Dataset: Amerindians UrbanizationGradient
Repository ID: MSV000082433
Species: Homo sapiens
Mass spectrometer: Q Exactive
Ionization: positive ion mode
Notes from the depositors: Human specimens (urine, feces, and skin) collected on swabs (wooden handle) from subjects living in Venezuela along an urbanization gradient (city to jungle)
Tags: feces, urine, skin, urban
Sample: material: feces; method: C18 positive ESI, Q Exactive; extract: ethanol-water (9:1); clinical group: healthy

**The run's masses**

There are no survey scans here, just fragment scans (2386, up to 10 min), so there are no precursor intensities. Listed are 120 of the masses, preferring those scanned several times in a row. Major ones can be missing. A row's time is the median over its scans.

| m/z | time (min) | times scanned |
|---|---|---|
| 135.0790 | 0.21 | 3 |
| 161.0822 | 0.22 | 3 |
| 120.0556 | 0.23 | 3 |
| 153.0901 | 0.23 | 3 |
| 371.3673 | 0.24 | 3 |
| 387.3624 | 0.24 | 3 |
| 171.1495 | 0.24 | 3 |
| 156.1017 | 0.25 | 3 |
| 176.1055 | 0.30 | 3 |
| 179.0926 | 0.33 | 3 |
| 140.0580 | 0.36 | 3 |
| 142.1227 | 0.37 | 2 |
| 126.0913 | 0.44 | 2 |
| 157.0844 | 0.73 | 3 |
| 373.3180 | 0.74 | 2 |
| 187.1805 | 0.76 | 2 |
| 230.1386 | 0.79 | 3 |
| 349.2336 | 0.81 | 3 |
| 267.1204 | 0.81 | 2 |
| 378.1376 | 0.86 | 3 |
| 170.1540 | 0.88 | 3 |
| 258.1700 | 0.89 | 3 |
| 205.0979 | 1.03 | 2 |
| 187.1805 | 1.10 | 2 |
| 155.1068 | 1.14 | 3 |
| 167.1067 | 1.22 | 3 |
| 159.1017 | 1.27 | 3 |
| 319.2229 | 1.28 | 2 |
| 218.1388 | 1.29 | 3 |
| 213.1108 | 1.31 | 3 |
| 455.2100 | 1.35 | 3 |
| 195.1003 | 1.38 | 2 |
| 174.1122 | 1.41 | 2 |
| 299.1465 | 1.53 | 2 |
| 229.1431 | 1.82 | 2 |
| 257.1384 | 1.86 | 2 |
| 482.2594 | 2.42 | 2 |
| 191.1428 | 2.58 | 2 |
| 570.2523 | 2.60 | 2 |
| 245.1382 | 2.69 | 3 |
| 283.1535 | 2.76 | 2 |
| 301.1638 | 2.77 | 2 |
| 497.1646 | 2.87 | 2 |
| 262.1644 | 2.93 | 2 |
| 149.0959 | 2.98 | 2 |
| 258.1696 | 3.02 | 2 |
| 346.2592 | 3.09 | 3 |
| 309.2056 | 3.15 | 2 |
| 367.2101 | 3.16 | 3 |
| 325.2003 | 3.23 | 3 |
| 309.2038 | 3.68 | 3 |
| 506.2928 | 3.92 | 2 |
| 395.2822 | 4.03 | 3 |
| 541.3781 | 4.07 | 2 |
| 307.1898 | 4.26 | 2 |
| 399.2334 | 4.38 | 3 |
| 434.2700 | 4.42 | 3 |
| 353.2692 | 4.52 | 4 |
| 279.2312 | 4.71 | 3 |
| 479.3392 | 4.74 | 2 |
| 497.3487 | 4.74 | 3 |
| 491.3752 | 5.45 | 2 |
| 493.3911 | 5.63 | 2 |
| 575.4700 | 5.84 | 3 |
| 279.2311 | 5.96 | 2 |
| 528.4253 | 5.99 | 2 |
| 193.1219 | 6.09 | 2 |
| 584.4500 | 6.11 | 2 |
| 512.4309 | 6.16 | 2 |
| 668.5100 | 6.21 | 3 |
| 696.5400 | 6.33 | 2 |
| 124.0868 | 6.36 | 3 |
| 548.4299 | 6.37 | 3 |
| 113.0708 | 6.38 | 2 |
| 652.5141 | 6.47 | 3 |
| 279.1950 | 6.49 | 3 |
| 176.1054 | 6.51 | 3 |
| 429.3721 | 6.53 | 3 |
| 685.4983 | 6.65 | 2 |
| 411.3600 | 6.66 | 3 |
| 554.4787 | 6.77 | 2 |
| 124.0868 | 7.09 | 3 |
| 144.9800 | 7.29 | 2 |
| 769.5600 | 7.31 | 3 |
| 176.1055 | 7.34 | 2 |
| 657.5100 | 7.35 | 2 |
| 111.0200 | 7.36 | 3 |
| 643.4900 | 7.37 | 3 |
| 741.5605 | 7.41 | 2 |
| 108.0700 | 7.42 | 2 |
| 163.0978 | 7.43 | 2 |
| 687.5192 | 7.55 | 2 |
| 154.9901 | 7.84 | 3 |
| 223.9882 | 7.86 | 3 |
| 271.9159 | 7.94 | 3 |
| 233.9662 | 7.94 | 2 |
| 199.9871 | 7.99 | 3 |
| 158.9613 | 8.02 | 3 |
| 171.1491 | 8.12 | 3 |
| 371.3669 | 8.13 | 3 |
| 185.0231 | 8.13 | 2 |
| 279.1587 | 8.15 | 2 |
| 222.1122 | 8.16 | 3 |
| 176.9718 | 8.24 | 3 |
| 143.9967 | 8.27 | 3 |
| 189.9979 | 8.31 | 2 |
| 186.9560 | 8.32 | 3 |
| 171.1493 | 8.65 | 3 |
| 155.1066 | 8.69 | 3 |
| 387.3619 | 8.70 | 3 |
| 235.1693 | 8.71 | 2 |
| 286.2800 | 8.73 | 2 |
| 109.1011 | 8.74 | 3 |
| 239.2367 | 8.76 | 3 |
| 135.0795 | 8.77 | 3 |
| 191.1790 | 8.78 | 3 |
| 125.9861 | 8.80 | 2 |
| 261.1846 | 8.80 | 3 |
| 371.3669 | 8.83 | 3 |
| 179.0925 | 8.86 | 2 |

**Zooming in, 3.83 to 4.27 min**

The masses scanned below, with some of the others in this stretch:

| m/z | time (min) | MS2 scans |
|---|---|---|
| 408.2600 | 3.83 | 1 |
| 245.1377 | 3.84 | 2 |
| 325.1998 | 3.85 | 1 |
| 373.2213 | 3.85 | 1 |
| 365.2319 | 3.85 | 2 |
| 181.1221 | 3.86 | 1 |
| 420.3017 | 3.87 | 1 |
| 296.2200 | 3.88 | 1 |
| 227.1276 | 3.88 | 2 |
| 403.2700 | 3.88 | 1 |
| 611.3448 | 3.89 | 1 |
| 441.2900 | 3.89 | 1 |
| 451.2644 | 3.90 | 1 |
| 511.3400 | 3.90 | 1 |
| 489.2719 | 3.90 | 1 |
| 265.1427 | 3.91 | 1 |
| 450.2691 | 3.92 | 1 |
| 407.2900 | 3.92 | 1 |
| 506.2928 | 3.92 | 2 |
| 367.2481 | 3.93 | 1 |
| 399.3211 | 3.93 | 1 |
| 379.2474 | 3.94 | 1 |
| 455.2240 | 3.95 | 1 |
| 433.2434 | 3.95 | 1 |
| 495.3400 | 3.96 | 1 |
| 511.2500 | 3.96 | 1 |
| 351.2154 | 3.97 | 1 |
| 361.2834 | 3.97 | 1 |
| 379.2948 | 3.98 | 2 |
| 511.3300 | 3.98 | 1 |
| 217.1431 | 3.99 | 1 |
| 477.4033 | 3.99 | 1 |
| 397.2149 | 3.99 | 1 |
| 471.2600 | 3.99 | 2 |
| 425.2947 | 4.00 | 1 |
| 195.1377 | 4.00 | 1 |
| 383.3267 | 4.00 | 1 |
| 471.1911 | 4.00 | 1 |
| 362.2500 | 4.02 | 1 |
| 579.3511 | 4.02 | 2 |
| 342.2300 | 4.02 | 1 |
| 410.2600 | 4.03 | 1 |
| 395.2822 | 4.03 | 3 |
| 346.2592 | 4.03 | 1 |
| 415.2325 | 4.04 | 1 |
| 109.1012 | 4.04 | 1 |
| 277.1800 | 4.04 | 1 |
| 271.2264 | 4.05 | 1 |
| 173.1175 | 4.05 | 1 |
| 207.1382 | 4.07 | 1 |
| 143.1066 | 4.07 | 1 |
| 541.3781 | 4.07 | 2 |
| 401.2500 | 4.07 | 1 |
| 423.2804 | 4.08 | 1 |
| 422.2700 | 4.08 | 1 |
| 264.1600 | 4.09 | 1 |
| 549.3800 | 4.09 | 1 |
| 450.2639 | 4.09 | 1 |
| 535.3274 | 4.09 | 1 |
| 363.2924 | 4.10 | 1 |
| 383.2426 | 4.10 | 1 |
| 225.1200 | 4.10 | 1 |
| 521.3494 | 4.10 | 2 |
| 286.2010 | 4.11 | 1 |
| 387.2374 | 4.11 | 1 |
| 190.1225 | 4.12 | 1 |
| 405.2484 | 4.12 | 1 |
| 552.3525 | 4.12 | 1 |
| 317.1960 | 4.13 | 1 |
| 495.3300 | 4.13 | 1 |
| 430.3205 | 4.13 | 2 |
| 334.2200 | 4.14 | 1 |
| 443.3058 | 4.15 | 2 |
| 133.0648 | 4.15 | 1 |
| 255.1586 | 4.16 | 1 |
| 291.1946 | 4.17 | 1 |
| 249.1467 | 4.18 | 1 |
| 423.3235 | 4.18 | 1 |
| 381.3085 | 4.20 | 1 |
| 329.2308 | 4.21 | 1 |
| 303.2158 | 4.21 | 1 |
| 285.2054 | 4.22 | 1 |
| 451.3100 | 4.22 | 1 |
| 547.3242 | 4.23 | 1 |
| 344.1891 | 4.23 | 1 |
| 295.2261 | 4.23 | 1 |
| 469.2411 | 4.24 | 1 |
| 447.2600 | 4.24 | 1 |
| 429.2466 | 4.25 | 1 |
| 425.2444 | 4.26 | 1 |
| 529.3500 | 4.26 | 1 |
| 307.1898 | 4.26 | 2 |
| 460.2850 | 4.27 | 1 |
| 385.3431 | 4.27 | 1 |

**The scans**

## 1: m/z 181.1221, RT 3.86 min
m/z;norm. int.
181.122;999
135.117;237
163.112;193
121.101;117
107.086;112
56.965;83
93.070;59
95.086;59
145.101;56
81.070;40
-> C11H16O2, seen as [M+H]+. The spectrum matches Dihydroactinidiolide, CC1(C)CCCC2(C)OC(=O)C=C12 (MSI level 2). (Organoheterocyclic compounds > Benzofurans)

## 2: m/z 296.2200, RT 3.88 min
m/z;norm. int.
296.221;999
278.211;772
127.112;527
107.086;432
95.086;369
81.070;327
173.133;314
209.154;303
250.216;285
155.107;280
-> Ion formula probably C17H30NO3+.

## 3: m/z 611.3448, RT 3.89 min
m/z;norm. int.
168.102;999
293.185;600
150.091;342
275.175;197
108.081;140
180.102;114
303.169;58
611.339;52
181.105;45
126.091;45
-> Ion formula probably C33H47N4O7+. Likely class: Tetrapyrroles and derivatives.

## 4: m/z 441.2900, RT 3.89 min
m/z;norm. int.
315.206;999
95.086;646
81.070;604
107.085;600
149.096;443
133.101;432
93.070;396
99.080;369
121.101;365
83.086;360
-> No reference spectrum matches. Formula: undetermined. Fragments with one fitting formula: 107.085 C8H11+, 95.086 C7H11+, 93.070 C7H9+, 83.086 C6H11+, 81.070 C6H9+.

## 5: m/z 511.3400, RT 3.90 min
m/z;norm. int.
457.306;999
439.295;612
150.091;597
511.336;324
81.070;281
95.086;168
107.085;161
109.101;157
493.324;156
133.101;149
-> Ion formula probably C27H47N2O7+.

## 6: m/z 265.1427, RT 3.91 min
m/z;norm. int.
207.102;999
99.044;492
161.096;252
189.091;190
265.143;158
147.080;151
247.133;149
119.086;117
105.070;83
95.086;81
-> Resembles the [M+H-2H2O]+ spectrum of Dihydroartemisinin (CC1CCC2C(C)C(O)OC3OC4(C)CCC1C32OO4, m/z 249.1485); the precursor differs by +O. (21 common, 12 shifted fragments) Ion formula C15H21O4+. The link is tentative.

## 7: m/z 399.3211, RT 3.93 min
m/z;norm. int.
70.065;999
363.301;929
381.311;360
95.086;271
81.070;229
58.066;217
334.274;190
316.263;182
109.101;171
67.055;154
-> C22H43N2O4+; most likely C22H42N2O4 as [M+H]+. No structure assigned.

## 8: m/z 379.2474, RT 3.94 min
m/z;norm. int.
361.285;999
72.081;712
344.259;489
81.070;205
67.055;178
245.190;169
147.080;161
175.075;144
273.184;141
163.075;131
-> Composition C22H35O5+; not identified further. This scan alone may not settle the call. Much of the strong signal is not assigned to this ion.

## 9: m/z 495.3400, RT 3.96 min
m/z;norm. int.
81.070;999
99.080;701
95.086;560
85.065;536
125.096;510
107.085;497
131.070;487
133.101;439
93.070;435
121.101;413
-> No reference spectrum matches. Formula: undetermined. Fragments with one fitting formula: 107.085 C8H11+, 95.086 C7H11+, 93.070 C7H9+, 81.070 C6H9+.

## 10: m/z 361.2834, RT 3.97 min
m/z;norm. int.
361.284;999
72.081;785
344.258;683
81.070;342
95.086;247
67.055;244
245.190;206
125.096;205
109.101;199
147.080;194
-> Ion formula probably C22H37N2O2+.

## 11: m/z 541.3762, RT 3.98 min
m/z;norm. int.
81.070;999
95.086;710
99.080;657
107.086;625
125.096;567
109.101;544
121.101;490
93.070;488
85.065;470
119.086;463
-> C30H53O8+ fits the precursor's mass; [M+H]+ of C30H52O8. Structure not assigned.

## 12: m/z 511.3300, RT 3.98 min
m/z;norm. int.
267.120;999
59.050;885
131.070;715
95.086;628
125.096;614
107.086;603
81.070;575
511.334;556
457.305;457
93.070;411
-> Ion formula probably C28H47O8+. This scan alone may not settle the call.

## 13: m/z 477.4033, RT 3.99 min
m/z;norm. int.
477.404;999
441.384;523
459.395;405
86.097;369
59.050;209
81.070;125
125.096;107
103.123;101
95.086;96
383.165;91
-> C29H53N2O3+; most likely C29H52N2O3 as [M+H]+. No structure assigned. Likely class: Steroids and steroid derivatives.
Structure candidates for C29H52N2O3 [M+H]+, most likely first:
- CC(CCC(=O)NCCCCCN)C1CCC2C3CC(O)C4CC(O)CCC4(C)C3CCC12C (in silico) 0.19
- none of these 0.81

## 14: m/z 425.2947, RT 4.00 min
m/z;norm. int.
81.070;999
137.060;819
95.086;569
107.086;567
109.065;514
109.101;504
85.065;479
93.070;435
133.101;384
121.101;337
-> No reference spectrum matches. Candidate ion formulas, none certain: C22H41N4O2S+, score 0.26. Fragments with one fitting formula: 109.101 C8H13+, 107.086 C8H11+, 95.086 C7H11+, 93.070 C7H9+, 81.070 C6H9+.

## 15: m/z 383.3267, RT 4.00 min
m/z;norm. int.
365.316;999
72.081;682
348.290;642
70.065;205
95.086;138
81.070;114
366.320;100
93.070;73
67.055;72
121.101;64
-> C22H43N2O3+; most likely C22H42N2O3 as [M+H]+. No structure assigned.

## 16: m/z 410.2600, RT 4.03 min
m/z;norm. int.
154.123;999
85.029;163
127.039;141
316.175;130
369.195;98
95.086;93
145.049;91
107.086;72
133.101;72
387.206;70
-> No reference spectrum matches. Formula: undetermined. Fragments with one fitting formula: 107.086 C8H11+, 95.086 C7H11+, 85.029 C4H5O2+.

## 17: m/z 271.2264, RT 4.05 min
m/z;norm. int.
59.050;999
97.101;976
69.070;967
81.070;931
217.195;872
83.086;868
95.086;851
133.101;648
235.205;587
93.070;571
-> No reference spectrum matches. Formula: undetermined. Neutral losses: 2 H2O to 235.205, 3 H2O to 217.195. Fragments with one fitting formula: 97.101 C7H13+, 83.086 C6H11+, 81.070 C6H9+, 69.070 C5H9+, 59.050 C3H7O+.

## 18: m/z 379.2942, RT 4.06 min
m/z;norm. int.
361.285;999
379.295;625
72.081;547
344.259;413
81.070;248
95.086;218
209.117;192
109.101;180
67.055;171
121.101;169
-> Ion formula probably C22H39N2O3+.

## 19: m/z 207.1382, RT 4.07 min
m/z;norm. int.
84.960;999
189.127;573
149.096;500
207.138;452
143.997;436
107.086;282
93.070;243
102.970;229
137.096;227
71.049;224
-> Composition C13H19O2+; not identified further.

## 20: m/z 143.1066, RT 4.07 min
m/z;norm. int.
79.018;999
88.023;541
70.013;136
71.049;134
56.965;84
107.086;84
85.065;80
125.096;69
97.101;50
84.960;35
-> C8H15O2+; most likely C8H14O2 as [M+H]+. No structure assigned. Much of the strong signal is not assigned to this ion.

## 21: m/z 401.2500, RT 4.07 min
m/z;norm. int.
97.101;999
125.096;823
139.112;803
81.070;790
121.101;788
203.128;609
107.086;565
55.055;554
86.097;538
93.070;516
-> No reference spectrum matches. Formula: undetermined. Fragments with one fitting formula: 107.086 C8H11+, 97.101 C7H13+, 86.097 C5H12N+, 81.070 C6H9+, 55.055 C4H7+. Often a marker: 86.097 (leucine or isoleucine immonium); isomers are possible.

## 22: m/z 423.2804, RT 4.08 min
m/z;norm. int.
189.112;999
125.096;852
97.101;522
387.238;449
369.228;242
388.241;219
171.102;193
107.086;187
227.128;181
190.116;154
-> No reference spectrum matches. Formula: undetermined. Fragments with one fitting formula: 107.086 C8H11+, 97.101 C7H13+.

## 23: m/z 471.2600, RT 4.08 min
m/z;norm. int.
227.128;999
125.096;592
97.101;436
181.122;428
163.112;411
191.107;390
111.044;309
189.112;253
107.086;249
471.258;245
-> Ion formula probably C24H39O9+.

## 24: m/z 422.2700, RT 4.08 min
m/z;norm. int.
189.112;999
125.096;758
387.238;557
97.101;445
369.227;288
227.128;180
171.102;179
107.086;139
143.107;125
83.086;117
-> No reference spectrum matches. Formula: undetermined. Fragments with one fitting formula: 107.086 C8H11+, 97.101 C7H13+, 83.086 C6H11+.

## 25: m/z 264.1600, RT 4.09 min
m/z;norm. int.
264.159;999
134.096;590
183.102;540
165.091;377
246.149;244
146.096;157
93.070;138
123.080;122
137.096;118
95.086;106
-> Composition C15H22NO3+; not identified further.

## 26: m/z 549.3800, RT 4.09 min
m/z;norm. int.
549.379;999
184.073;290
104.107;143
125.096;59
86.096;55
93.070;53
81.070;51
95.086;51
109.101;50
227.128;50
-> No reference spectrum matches. Formula: undetermined. Fragments with one fitting formula: 104.107 C5H14NO+, 95.086 C7H11+, 93.070 C7H9+, 86.096 C5H12N+, 81.070 C6H9+. Often a marker: 104.107 (choline); isomers are possible.

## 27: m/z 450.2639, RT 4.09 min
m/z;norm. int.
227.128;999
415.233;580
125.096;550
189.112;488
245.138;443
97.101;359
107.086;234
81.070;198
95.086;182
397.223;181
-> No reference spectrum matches. Formula: undetermined. Fragments with one fitting formula: 107.086 C8H11+, 97.101 C7H13+, 95.086 C7H11+, 81.070 C6H9+.

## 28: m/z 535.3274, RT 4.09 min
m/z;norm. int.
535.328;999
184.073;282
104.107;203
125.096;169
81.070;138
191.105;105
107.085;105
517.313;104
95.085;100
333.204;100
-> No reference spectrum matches. Formula: undetermined. Fragments with one fitting formula: 107.085 C8H11+, 104.107 C5H14NO+, 95.085 C7H11+, 81.070 C6H9+. Often a marker: 104.107 (choline); isomers are possible.

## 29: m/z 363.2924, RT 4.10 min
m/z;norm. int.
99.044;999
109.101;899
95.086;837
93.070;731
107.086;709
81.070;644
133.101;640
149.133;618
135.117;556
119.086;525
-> Ion formula probably C23H39O3+.

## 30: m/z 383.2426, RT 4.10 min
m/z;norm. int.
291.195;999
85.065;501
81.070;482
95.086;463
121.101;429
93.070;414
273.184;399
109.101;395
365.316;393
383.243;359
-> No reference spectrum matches. Formula: undetermined. Fragments with one fitting formula: 109.101 C8H13+, 95.086 C7H11+, 93.070 C7H9+, 81.070 C6H9+.

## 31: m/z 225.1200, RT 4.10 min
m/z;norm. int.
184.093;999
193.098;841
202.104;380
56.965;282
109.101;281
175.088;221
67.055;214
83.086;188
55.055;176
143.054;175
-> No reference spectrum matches. Formula: undetermined. Fragments with one fitting formula: 83.086 C6H11+, 67.055 C5H7+, 55.055 C4H7+.

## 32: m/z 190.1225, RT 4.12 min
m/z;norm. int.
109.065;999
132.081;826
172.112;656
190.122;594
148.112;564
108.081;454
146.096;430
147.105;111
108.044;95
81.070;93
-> C12H16NO+; most likely C12H15NO as [M+H]+. No structure assigned.

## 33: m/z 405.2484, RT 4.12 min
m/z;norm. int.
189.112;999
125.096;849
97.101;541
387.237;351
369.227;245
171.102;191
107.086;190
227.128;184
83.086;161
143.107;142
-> Ion formula probably C20H37O8+.

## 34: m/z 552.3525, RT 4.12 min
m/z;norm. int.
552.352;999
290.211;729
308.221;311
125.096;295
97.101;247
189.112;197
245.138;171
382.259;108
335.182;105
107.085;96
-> Ion formula probably C30H50NO8+. This scan alone may not settle the call.

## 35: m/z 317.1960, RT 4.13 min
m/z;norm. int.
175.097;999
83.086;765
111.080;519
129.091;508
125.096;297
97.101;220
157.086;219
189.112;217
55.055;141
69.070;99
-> C16H29O6+; most likely C16H28O6 as [M+H]+. No structure assigned.
Structure candidates for C16H28O6 [M+H]+, most likely first:
- O=C(O)CCCCCCCOC(=O)CCCCCCC(=O)O (in silico) 0.14
- CCC(CCCC(=O)O)COC(=O)CCCCCCC(=O)O (in silico) 0.04
- none of these 0.82

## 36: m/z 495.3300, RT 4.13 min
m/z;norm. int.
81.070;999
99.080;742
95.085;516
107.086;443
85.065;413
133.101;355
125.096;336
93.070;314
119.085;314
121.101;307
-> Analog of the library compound (CC(CC(O)C(C)(O)C1CCC2(O)C3=CC(=O)C4CC(O)C(O)CC4(C)C3CCC12C)C(C)(O)CO); mass difference -15.9949, -O. 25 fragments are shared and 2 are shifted. That gives C28H46O7 ([M+H]+). The formula is firmer than the structure.

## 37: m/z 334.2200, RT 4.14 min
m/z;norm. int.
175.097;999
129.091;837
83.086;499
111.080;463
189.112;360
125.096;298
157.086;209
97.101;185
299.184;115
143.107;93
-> Appears at about the same time as scan 35, and the two masses fit one molecule, C16H28O6, as [M+H]+ there and [M+NH4]+ here. The ion is then C16H32NO6+.

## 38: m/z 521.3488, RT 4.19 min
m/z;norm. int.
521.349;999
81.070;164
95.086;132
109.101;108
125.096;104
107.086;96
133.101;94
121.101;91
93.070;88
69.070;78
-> Ion formula probably C30H49O7+. Another ion of the same compound would help confirm this.

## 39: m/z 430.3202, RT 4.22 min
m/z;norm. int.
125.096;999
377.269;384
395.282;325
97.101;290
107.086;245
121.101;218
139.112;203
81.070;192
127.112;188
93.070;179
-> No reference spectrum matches. Formula: undetermined. Neutral losses: H2O + NH3 to 395.282. Fragments with one fitting formula: 107.086 C8H11+, 97.101 C7H13+, 93.070 C7H9+, 81.070 C6H9+.

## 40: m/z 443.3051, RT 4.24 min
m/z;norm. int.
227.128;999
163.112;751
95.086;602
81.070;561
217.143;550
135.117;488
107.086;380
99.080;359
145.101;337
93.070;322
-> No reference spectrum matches. Formula: undetermined. Fragments with one fitting formula: 107.086 C8H11+, 95.086 C7H11+, 93.070 C7H9+, 81.070 C6H9+.

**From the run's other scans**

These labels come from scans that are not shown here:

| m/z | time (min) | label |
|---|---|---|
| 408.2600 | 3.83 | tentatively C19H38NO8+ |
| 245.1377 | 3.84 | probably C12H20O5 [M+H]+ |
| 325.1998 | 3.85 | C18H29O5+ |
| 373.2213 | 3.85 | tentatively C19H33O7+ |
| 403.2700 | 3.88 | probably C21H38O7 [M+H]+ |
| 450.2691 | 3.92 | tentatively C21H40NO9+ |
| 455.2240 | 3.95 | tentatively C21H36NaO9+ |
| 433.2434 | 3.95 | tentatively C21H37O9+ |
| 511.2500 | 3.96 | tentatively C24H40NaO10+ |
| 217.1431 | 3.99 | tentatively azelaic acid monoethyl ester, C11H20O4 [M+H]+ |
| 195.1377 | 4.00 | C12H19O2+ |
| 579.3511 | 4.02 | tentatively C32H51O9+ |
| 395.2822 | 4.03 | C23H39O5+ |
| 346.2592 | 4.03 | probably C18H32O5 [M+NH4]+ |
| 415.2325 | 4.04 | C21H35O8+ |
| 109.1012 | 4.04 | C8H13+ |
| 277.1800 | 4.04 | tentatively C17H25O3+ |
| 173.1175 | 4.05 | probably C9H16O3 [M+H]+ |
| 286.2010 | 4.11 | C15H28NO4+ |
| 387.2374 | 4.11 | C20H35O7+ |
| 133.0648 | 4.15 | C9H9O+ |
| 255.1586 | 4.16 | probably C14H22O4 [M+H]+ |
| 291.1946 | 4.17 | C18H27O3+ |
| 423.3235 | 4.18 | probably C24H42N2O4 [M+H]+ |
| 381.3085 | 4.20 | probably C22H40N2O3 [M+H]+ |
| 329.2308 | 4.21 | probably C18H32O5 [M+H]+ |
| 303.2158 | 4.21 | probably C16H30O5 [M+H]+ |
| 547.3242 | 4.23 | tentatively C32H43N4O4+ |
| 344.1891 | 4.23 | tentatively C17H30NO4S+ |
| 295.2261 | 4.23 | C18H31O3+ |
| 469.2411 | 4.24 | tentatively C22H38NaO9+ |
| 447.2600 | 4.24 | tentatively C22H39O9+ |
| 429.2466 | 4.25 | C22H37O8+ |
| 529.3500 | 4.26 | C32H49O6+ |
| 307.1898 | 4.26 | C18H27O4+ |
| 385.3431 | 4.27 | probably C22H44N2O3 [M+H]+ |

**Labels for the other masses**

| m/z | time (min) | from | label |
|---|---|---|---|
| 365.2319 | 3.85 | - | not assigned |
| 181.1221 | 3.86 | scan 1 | putatively Dihydroactinidiolide, C11H16O2 [M+H]+ |
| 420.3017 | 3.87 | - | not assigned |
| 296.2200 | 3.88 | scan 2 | tentatively C17H30NO3+ |
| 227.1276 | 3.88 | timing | probably [M+H-H2O]+ of the molecule that gives 245.1377 (C12H20O5) |
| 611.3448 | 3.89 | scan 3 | tentatively C33H47N4O7+ |
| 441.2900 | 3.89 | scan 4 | not assigned |
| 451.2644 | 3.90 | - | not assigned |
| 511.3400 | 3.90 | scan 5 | tentatively C27H47N2O7+ |
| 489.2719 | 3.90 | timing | probably [2M+H]+ of the molecule that gives 245.1377 (C12H20O5) |
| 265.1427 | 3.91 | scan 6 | C15H21O4+ |
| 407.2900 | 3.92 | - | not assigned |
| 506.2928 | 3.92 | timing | probably [2M+NH4]+ of the molecule that gives 245.1377 (C12H20O5) |
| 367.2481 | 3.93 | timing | probably [M+H-2H2O]+ of the molecule that gives 403.2700 (C21H38O7) |
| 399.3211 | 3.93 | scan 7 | probably C22H42N2O4 [M+H]+ |
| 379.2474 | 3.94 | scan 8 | probably C22H35O5+ (the spectrum may be mixed) |
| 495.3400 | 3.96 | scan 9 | not assigned |
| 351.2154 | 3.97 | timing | probably [M+Na]+ of the molecule that gives 346.2592 (C18H32O5) |
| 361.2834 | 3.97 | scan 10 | tentatively C22H37N2O2+ |
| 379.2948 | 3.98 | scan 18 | tentatively C22H39N2O3+ |
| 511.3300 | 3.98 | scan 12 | tentatively C28H47O8+ |
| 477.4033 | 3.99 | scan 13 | probably C29H52N2O3 [M+H]+ |
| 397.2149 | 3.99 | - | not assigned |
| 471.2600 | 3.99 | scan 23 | tentatively C24H39O9+ |
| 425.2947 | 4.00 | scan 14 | not assigned |
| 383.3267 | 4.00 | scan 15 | probably C22H42N2O3 [M+H]+ |
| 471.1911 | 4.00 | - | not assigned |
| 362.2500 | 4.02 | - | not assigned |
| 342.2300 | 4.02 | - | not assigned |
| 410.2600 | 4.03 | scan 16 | not assigned |
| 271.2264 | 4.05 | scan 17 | not assigned |
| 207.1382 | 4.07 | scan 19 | C13H19O2+ |
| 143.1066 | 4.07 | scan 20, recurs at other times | probably C8H14O2 [M+H]+ (the spectrum may be mixed) (perhaps background, or a peak's tail) |
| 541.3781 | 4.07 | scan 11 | probably C30H52O8 [M+H]+ |
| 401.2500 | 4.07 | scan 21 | not assigned |
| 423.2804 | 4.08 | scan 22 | not assigned |
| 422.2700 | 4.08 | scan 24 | not assigned |
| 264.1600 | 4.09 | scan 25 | C15H22NO3+ |
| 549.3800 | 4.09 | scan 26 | not assigned |
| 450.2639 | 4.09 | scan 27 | not assigned |
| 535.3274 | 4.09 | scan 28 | not assigned |
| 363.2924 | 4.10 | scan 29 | tentatively C23H39O3+ |
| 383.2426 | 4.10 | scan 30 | not assigned |
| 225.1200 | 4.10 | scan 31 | not assigned |
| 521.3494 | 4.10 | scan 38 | tentatively C30H49O7+ |
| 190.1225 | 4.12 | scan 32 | probably C12H15NO [M+H]+ |
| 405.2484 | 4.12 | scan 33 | tentatively C20H37O8+ |
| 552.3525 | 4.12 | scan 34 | tentatively C30H50NO8+ |
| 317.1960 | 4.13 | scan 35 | probably C16H28O6 [M+H]+ |
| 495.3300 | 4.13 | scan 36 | probably C28H46O7 [M+H]+ |
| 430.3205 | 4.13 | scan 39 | not assigned |
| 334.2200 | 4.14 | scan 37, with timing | probably [M+NH4]+ of the molecule that gives 317.1960 (C16H28O6) |
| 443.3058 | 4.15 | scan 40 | not assigned |
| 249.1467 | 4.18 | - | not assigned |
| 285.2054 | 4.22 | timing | probably [M+H-H2O]+ of the molecule that gives 303.2158 (C16H30O5) |
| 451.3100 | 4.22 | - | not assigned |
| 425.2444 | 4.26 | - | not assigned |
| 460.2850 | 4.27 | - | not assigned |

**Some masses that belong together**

- At 3.84 min, 4 masses probably come from one molecule, C12H20O5: 245.1377 [M+H]+, 227.1276 [M+H-H2O]+, 489.2719 [2M+H]+ and 506.2928 [2M+NH4]+.
- At 3.88 min, 2 masses probably come from one molecule, C21H38O7: 403.2700 [M+H]+ and 367.2481 [M+H-2H2O]+.
- At 4.03 min, 2 masses probably come from one molecule, C18H32O5: 346.2592 [M+NH4]+ and 351.2154 [M+Na]+.
- At 4.13 min, 2 masses probably come from one molecule, C16H28O6: 317.1960 [M+H]+ and 334.2200 [M+NH4]+.
- At 4.21 min, 2 masses probably come from one molecule, C16H30O5: 303.2158 [M+H]+ and 285.2054 [M+H-H2O]+.